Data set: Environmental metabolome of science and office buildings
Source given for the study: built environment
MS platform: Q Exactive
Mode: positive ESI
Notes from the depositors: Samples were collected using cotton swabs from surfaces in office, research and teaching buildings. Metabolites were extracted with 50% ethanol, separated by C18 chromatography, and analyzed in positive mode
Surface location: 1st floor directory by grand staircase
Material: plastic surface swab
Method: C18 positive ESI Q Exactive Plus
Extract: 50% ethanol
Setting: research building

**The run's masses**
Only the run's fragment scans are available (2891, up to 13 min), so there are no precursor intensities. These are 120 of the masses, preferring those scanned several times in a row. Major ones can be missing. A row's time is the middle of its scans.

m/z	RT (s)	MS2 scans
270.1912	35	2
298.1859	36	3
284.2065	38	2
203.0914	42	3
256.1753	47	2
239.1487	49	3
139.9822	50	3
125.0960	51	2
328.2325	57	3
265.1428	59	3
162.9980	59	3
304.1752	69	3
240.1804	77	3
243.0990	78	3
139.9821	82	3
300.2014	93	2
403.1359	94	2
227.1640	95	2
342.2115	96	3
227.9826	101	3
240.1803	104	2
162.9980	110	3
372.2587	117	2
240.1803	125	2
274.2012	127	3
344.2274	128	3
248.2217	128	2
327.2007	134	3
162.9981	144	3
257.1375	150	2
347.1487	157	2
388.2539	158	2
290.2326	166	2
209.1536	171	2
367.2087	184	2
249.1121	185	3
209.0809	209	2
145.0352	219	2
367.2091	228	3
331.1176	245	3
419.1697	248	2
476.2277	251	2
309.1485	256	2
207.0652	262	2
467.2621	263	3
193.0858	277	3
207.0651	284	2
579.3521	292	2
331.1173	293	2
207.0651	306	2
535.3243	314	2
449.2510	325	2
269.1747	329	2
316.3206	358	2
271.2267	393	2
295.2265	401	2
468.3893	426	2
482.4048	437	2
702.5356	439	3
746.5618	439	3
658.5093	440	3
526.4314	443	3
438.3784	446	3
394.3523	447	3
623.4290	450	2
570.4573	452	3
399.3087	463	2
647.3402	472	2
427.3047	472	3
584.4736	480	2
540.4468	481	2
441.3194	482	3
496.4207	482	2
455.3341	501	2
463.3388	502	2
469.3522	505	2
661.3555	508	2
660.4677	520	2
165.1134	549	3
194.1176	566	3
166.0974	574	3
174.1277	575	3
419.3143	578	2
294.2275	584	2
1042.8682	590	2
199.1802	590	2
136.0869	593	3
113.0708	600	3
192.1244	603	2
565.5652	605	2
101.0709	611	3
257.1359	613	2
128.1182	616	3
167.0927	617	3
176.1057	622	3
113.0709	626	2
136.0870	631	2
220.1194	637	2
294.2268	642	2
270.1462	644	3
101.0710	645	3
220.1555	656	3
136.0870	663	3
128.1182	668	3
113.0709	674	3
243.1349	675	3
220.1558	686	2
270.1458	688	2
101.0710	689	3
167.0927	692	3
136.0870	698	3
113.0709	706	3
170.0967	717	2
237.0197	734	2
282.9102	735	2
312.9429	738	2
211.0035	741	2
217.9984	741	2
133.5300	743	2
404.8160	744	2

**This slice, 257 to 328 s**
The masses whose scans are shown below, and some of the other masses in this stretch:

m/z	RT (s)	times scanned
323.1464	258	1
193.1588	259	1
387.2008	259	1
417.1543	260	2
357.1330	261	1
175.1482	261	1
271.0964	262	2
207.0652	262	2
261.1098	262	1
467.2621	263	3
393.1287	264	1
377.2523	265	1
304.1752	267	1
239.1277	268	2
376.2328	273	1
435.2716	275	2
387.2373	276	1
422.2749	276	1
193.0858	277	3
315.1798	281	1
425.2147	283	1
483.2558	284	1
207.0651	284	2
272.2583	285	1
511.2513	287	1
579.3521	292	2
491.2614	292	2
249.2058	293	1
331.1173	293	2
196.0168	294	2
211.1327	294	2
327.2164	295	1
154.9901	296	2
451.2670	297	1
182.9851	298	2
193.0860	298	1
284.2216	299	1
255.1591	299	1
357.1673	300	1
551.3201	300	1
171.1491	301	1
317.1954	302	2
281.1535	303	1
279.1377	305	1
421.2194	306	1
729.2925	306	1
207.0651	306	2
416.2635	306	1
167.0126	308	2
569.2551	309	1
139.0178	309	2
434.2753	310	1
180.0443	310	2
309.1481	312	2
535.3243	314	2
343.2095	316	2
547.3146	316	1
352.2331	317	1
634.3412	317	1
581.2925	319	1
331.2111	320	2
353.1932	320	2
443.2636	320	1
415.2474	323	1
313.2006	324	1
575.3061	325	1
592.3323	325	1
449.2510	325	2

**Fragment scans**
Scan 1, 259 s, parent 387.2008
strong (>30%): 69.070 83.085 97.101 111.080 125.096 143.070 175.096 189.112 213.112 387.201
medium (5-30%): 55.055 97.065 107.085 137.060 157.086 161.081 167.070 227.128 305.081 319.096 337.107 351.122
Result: Ion formula C19H31O8+; adduct and structure open. (p = 0.96).
Peaks:
  387.201 C19H31O8+ precursor
  227.128 C12H19O4+
  213.112 C11H17O4+
  189.112 C9H17O4+
  175.096 C8H15O4+
  167.070 C9H11O3+
  161.081 C7H13O4+
  157.086 C8H13O3+
  143.070 C7H11O3+
  137.060 C8H9O2+
  125.096 C8H13O+
  111.080 C7H11O+
  107.085 C8H11+
  97.101 C7H13+
  97.065 C6H9O+
  83.085 C6H11+
  69.070 C5H9+
  55.055 C4H7+

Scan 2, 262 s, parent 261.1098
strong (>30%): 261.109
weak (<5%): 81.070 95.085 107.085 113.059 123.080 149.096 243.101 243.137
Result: Likely formula C13H18O4 ([M+Na]+, ion C13H18NaO4+). (p = 0.93).
Candidates for C13H18O4 [M+Na]+, with the chance of each:
  CC12CCC(=O)C(CCC(=O)O)C1CCC2=O (0.11)
  not listed (0.89)
Peaks:
  261.109 C13H18NaO4+ precursor
  149.096 C10H13O+
  123.080 C8H11O+
  113.059 C6H9O2+
  107.085 C8H11+
  95.085 C7H11+
  81.070 C6H9+

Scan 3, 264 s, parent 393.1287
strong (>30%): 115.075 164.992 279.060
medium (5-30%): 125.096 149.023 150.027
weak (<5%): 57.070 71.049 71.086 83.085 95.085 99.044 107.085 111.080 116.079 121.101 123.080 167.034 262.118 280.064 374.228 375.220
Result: Fragments with one fitting formula: 125.096 C8H13O+, 115.075 C6H11O2+. Formula: undetermined. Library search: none.

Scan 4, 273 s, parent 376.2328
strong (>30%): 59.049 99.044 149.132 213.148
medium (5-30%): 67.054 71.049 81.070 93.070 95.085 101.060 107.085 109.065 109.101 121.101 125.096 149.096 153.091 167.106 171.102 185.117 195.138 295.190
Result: Likely formula C18H30O7 ([M+NH4]+, ion C18H34NO7+). (p = 0.80).
Peaks:
  295.190 C17H27O4+
  213.148 C12H21O3+
  195.138 C12H19O2+
  185.117 C10H17O3+
  171.102 C9H15O3+
  167.106 C10H15O2+
  153.091 C9H13O2+
  149.132 C11H17+
  149.096 C10H13O+
  125.096 C8H13O+
  121.101 C9H13+
  109.101 C8H13+
  109.065 C7H9O+
  107.085 C8H11+
  101.060 C5H9O2+
  99.044 C5H7O2+
  95.085 C7H11+
  93.070 C7H9+
  81.070 C6H9+
  71.049 C4H7O+
  67.054 C5H7+
  59.049 C3H7O+

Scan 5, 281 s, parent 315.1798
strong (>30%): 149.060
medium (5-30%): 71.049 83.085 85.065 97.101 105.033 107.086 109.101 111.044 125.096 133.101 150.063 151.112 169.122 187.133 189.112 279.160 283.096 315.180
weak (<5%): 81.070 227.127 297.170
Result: Best ion formula, uncertain: C16H27O6+. (p = 0.77).
Peaks:
  315.180 C16H27O6+ precursor
  297.170 C16H25O5+ loss of H2O
  279.160 C16H23O4+ loss of 2 H2O
  227.127 C12H19O4+ loss of C4H8O2
  189.112 C9H17O4+
  187.133 C10H19O3+
  169.122 C10H17O2+
  151.112 C10H15O+
  149.060 C9H9O2+
  133.101 C10H13+
  125.096 C8H13O+
  111.044 C6H7O2+
  109.101 C8H13+
  107.086 C8H11+
  105.033 C7H5O+
  97.101 C7H13+
  85.065 C5H9O+
  83.085 C6H11+
  81.070 C6H9+
  71.049 C4H7O+

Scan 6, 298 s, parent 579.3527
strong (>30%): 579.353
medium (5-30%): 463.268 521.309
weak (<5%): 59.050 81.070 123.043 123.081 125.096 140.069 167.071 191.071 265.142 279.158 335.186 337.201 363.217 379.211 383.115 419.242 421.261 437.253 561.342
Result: Neutral losses: H2O to 561.342. Fragments with one fitting formula: 125.096 C8H13O+, 81.070 C6H9+, 59.050 C3H7O+. Formula: undetermined. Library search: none.

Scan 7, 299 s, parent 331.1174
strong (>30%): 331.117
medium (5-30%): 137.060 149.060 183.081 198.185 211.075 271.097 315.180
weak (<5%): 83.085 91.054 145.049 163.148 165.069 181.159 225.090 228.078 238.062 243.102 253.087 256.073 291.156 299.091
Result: Likely formula C18H18O6 ([M+H]+, ion C18H19O6+). (p = 0.79).
Candidates for C18H18O6 [M+H]+, with the chance of each:
  COc1cc(C(C=O)=Cc2cc(OC)c(O)c(OC)c2)ccc1O (in silico) (0.08)
  Dehydrodiveratraldehyde, COc1cc(C=O)cc(-c2cc(C=O)cc(OC)c2OC)c1OC (0.03)
  not listed (0.89)
Peaks:
  331.117 C18H19O6+ precursor
  299.091 C17H15O5+ loss of CH4O
  271.097 C16H15O4+ loss of C2H4O2
  256.073 C15H12O4+•
  253.087 C16H13O3+ loss of C2H6O3
  243.102 C15H15O3+ loss of C3H4O3
  238.062 C15H10O3+•
  228.078 C14H12O3+•
  225.090 C15H13O2+
  211.075 C14H11O2+
  183.081 C13H11O+
  165.069 C13H9+
  149.060 C9H9O2+
  145.049 C6H9O4+
  137.060 C8H9O2+
  91.054 C7H7+
  83.085 C6H11+

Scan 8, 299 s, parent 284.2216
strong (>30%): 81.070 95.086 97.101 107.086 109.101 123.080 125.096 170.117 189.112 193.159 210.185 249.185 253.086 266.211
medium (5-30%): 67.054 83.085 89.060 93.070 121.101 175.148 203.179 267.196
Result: Ion formula C16H30NO3+; adduct and structure open. (p = 1.00).
Peaks:
  267.196 C16H27O3+ loss of NH3
  266.211 C16H28NO2+ loss of H2O
  249.185 C16H25O2+ loss of H2O + NH3
  210.185 C13H24NO+ loss of C3H6O2
  203.179 C15H23+
  193.159 C13H21O+ loss of C3H9NO2
  175.148 C13H19+
  170.117 C9H16NO2+
  125.096 C8H13O+
  123.080 C8H11O+
  121.101 C9H13+
  109.101 C8H13+
  107.086 C8H11+
  97.101 C7H13+
  95.086 C7H11+
  93.070 C7H9+
  83.085 C6H11+
  81.070 C6H9+
  67.054 C5H7+

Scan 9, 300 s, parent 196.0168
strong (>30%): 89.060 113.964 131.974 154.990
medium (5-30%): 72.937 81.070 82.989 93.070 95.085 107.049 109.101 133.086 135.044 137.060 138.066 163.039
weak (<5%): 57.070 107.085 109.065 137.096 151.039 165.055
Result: Likely iron adduct ion: FeC6H10N3O+. (p = 0.60)

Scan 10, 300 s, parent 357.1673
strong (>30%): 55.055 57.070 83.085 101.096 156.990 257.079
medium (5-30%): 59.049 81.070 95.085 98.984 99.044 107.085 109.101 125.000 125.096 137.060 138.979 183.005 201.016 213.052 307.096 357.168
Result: Likely formula C14H29O8P ([M+H]+, ion C14H30O8P+). (p = 0.87).
Candidates for C14H29O8P [M+H]+, with the chance of each:
  CCCCOCCOP(=O)(OCCOCCCC)OCC(=O)O (in silico) (0.15)
  not listed (0.85)
Peaks:
  357.168 C14H30O8P+ precursor
  257.079 C8H18O7P+
  213.052 C6H14O6P+
  201.016 C4H10O7P+
  183.005 C4H8O6P+
  156.990 C2H6O6P+
  138.979 C2H4O5P+
  137.060 C8H9O2+
  125.096 C8H13O+
  125.000 C2H6O4P+
  109.101 C8H13+
  107.085 C8H11+
  101.096 C6H13O+
  99.044 C5H7O2+
  98.984 H4O4P+
  95.085 C7H11+
  83.085 C6H11+
  81.070 C6H9+
  59.049 C3H7O+
  57.070 C4H9+
  55.055 C4H7+

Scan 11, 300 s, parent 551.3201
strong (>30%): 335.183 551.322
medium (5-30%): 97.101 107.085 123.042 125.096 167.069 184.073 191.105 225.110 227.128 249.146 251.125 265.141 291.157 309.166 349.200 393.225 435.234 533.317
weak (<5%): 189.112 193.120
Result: Best ion formula, uncertain: C28H48NaO9+. (p = 0.69).
Peaks:
  551.322 C28H48NaO9+ precursor
  435.234 C22H36NaO7+
  393.225 C20H34NaO6+
  349.200 C20H29O5+
  335.183 C17H28NaO5+
  291.157 C15H24NaO4+
  265.141 C13H22NaO4+
  251.125 C12H20NaO4+
  249.146 C13H22NaO3+
  227.128 C12H19O4+
  225.110 C10H18NaO4+
  193.120 C10H18NaO2+
  191.105 C10H16NaO2+
  189.112 C9H17O4+
  167.069 C9H11O3+
  125.096 C8H13O+
  123.042 C5H8NaO2+
  107.085 C8H11+
  97.101 C7H13+

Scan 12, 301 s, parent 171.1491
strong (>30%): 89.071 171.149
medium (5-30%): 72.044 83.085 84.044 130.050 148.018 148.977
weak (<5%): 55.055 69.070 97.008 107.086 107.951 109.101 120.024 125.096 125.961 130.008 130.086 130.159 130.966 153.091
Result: Tentatively 3-Cyclohexyl-1,1-dimethylurea, CN(C)C(=O)NC1CCCCC1 or a related isomer (C9H18N2O, [M+H]+). (p = 0.56).
Candidates for C9H18N2O [M+H]+, with the chance of each:
  3-Cyclohexyl-1,1-dimethylurea, CN(C)C(=O)NC1CCCCC1 (0.48)
  not listed (0.52)
Peaks:
  171.149 C9H19N2O+ precursor
  89.071 C3H9N2O+ loss of C6H10
  84.044 C4H6NO+ loss of C5H13N
  83.085 C6H11+ loss of C3H8N2O
  72.044 C3H6NO+ loss of C6H13N
  69.070 C5H9+
  55.055 C4H7+

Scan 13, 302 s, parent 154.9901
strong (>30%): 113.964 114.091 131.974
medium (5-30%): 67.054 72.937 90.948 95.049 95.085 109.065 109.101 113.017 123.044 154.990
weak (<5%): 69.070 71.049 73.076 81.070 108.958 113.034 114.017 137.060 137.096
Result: Likely iron adduct ion: FeC4H7N2O+. A better scan would help confirm this. (p = 0.87)

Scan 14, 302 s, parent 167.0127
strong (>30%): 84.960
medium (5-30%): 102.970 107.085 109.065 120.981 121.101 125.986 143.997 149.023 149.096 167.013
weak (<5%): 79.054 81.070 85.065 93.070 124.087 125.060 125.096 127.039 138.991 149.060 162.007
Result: Likely inorganic or metal-containing ion. (p = 0.80)

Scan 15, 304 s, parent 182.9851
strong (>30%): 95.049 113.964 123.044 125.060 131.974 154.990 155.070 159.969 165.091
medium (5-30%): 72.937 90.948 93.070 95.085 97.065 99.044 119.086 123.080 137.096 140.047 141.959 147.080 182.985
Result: Likely iron adduct ion: FeC5H7N2O2+. (p = 0.88)

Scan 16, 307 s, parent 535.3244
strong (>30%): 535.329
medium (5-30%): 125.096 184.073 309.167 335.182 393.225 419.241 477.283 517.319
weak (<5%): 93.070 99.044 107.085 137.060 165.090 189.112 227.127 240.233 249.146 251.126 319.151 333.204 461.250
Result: Fragments with one fitting formula: 137.060 C8H9O2+, 125.096 C8H13O+, 107.085 C8H11+, 99.044 C5H7O2+, 93.070 C7H9+. Candidate ion formulas, none certain: C28H48NaO8+ 0.17. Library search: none.

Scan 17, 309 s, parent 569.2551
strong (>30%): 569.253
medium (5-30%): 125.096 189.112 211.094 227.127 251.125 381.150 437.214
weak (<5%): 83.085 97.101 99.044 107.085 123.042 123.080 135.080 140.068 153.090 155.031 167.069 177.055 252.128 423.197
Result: Best ion formula, uncertain: C26H42NaO12+. A better scan would help confirm this. (p = 0.70).
Peaks:
  569.253 C26H42NaO12+ precursor
  437.214 C21H34NaO8+
  423.197 C20H32NaO8+
  381.150 C17H26NaO8+
  251.125 C12H20NaO4+
  227.127 C12H19O4+
  211.094 C9H16NaO4+
  189.112 C9H17O4+
  177.055 C10H9O3+
  155.031 C5H8NaO4+
  153.090 C9H13O2+
  135.080 C9H11O+
  125.096 C8H13O+
  123.080 C8H11O+
  123.042 C5H8NaO2+
  107.085 C8H11+
  99.044 C5H7O2+
  97.101 C7H13+
  83.085 C6H11+

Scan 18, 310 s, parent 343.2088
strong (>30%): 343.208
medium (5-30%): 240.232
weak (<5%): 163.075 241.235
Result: Ion formula C16H32NaO6+; adduct and structure open. This ion alone may not settle the call.

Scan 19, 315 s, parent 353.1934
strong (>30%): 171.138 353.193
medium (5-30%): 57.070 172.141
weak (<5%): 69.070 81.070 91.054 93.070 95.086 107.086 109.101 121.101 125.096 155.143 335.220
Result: Likely formula C17H30O6 ([M+Na]+, ion C17H30NaO6+). This ion alone may not settle the call. (p = 0.91).
Peaks:
  353.193 C17H30NaO6+ precursor
  171.138 C10H19O2+
  155.143 C10H19O+
  93.070 C7H9+
  57.070 C4H9+

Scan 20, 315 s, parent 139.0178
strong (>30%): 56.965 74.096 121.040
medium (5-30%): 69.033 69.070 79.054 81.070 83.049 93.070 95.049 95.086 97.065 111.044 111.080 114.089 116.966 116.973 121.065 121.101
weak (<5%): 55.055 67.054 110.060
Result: Formula: undetermined. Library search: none.

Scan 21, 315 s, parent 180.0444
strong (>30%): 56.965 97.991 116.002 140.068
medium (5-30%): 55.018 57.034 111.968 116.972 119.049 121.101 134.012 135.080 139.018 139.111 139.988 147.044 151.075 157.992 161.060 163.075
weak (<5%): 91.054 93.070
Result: Fragments with one fitting formula: 57.034 C3H5O+, 55.018 C3H3O+. Formula: undetermined. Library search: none.

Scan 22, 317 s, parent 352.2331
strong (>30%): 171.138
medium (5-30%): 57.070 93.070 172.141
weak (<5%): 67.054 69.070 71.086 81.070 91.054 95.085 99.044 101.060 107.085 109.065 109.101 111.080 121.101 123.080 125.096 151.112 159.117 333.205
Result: Likely formula C16H30O7 ([M+NH4]+, ion C16H34NO7+). (p = 0.93).
Candidates for C16H30O7 [M+NH4]+, with the chance of each:
  2-[2-[2-(2-octanoyloxyethoxy)ethoxy]ethoxy]acetic acid, CCCCCCCC(=O)OCCOCCOCCOCC(=O)O (0.49)
  not listed (0.51)
Peaks:
  171.138 C10H19O2+
  95.085 C7H11+
  93.070 C7H9+
  57.070 C4H9+

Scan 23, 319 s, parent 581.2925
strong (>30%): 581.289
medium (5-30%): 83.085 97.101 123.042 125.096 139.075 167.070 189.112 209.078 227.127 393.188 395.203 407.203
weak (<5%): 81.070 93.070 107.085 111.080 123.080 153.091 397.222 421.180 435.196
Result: Fragments with one fitting formula: 125.096 C8H13O+, 123.080 C8H11O+, 111.080 C7H11O+, 107.085 C8H11+, 97.101 C7H13+, 93.070 C7H9+, 83.085 C6H11+, 81.070 C6H9+. Formula: undetermined. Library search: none.

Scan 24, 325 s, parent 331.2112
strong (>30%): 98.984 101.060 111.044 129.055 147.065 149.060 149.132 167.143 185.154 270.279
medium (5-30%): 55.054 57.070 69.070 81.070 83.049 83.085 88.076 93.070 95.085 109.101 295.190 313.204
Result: Elutes with scan 19, and the two masses fit one molecule, C17H30O6, as [M+Na]+ there and [M+H]+ here. So this ion is probably C17H31O6+.
Candidates for C17H30O6 [M+H]+, with the chance of each:
  O=C(O)CCCCCCCCCCOC(=O)CCCCC(=O)O (in silico) (0.08)
  CCCCCCCCC(CC(=O)O)OC(=O)CCCCC(=O)O (in silico) (0.03)
  not listed (0.89)
Peaks:
  295.190 C17H27O4+ loss of 2 H2O
  185.154 C11H21O2+
  167.143 C11H19O+
  149.132 C11H17+
  149.060 C9H9O2+
  147.065 C6H11O4+
  129.055 C6H9O3+
  111.044 C6H7O2+
  109.101 C8H13+
  101.060 C5H9O2+
  95.085 C7H11+
  93.070 C7H9+
  83.085 C6H11+
  83.049 C5H7O+
  81.070 C6H9+
  69.070 C5H9+
  57.070 C4H9+
  55.054 C4H7+

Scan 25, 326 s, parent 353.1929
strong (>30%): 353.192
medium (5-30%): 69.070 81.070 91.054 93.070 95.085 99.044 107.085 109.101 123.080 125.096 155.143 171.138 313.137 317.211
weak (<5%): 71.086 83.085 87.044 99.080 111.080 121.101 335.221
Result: Ion formula C17H30NaO6+; adduct and structure open. This ion alone may not settle the call. (p = 0.91).
Peaks:
  353.192 C17H30NaO6+ precursor
  171.138 C10H19O2+
  155.143 C10H19O+
  125.096 C8H13O+
  123.080 C8H11O+
  121.101 C9H13+
  111.080 C7H11O+
  109.101 C8H13+
  107.085 C8H11+
  99.080 C6H11O+
  99.044 C5H7O2+
  95.085 C7H11+
  93.070 C7H9+
  91.054 C7H7+
  87.044 C4H7O2+
  83.085 C6H11+
  81.070 C6H9+
  71.086 C5H11+
  69.070 C5H9+

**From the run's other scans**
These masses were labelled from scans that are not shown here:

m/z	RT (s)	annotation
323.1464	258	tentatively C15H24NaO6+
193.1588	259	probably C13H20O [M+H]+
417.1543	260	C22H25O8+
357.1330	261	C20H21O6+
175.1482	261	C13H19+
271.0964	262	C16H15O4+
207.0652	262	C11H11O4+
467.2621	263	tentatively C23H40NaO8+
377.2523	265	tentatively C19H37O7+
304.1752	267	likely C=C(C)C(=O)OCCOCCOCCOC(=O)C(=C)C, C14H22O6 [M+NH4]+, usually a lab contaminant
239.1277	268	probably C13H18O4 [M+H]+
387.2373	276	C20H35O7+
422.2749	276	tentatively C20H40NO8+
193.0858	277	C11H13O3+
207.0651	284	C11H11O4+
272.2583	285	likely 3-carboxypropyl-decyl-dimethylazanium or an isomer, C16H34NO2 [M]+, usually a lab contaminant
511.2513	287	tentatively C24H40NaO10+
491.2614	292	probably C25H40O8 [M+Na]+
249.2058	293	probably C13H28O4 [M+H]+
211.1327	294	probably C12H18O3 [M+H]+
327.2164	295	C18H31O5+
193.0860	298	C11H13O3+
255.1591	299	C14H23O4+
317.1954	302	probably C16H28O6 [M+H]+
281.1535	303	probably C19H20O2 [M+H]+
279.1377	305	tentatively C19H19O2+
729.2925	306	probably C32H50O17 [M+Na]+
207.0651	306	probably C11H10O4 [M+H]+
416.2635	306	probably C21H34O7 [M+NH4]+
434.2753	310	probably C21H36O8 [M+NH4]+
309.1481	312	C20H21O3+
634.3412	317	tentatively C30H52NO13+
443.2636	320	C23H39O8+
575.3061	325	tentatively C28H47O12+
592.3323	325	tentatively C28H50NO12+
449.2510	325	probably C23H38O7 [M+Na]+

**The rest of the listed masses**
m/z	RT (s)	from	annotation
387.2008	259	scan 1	C19H31O8+
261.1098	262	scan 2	probably C13H18O4 [M+Na]+
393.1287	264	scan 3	unknown
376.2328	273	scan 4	probably C18H30O7 [M+NH4]+
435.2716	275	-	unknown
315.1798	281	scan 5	tentatively C16H27O6+
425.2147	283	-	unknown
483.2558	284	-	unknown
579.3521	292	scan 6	unknown
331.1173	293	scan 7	probably C18H18O6 [M+H]+
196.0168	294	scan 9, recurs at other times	probably an iron adduct ion (perhaps background, or a peak's tail)
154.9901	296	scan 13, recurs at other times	probably an iron adduct ion (perhaps background, or a peak's tail)
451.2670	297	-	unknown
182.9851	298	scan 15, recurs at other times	probably an iron adduct ion (perhaps background, or a peak's tail)
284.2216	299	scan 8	C16H30NO3+
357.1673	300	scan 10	probably C14H29O8P [M+H]+
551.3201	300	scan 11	tentatively C28H48NaO9+
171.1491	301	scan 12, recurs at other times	tentatively 3-Cyclohexyl-1,1-dimethylurea or an isomer, C9H18N2O [M+H]+ (perhaps background, or a peak's tail)
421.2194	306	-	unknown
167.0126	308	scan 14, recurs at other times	probably an inorganic or metal-containing ion (perhaps background, or a peak's tail)
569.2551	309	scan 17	tentatively C26H42NaO12+
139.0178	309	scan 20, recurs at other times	unknown (perhaps background, or a peak's tail)
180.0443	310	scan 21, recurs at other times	unknown (perhaps background, or a peak's tail)
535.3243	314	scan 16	unknown
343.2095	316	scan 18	probably C16H32NaO6+
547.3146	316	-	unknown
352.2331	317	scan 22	probably C16H30O7 [M+NH4]+
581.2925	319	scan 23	unknown
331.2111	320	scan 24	probably C17H30O6 [M+H]+
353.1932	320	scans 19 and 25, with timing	probably [M+Na]+ of the molecule that gives 331.2111 (C17H30O6)
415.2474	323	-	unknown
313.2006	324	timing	probably [M+H-H2O]+ of the molecule that gives 331.2111 (C17H30O6)

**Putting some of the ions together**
- At 320 s, 3 masses probably come from one molecule, C17H30O6: 331.2111 [M+H]+, 353.1932 [M+Na]+ and 313.2006 [M+H-H2O]+.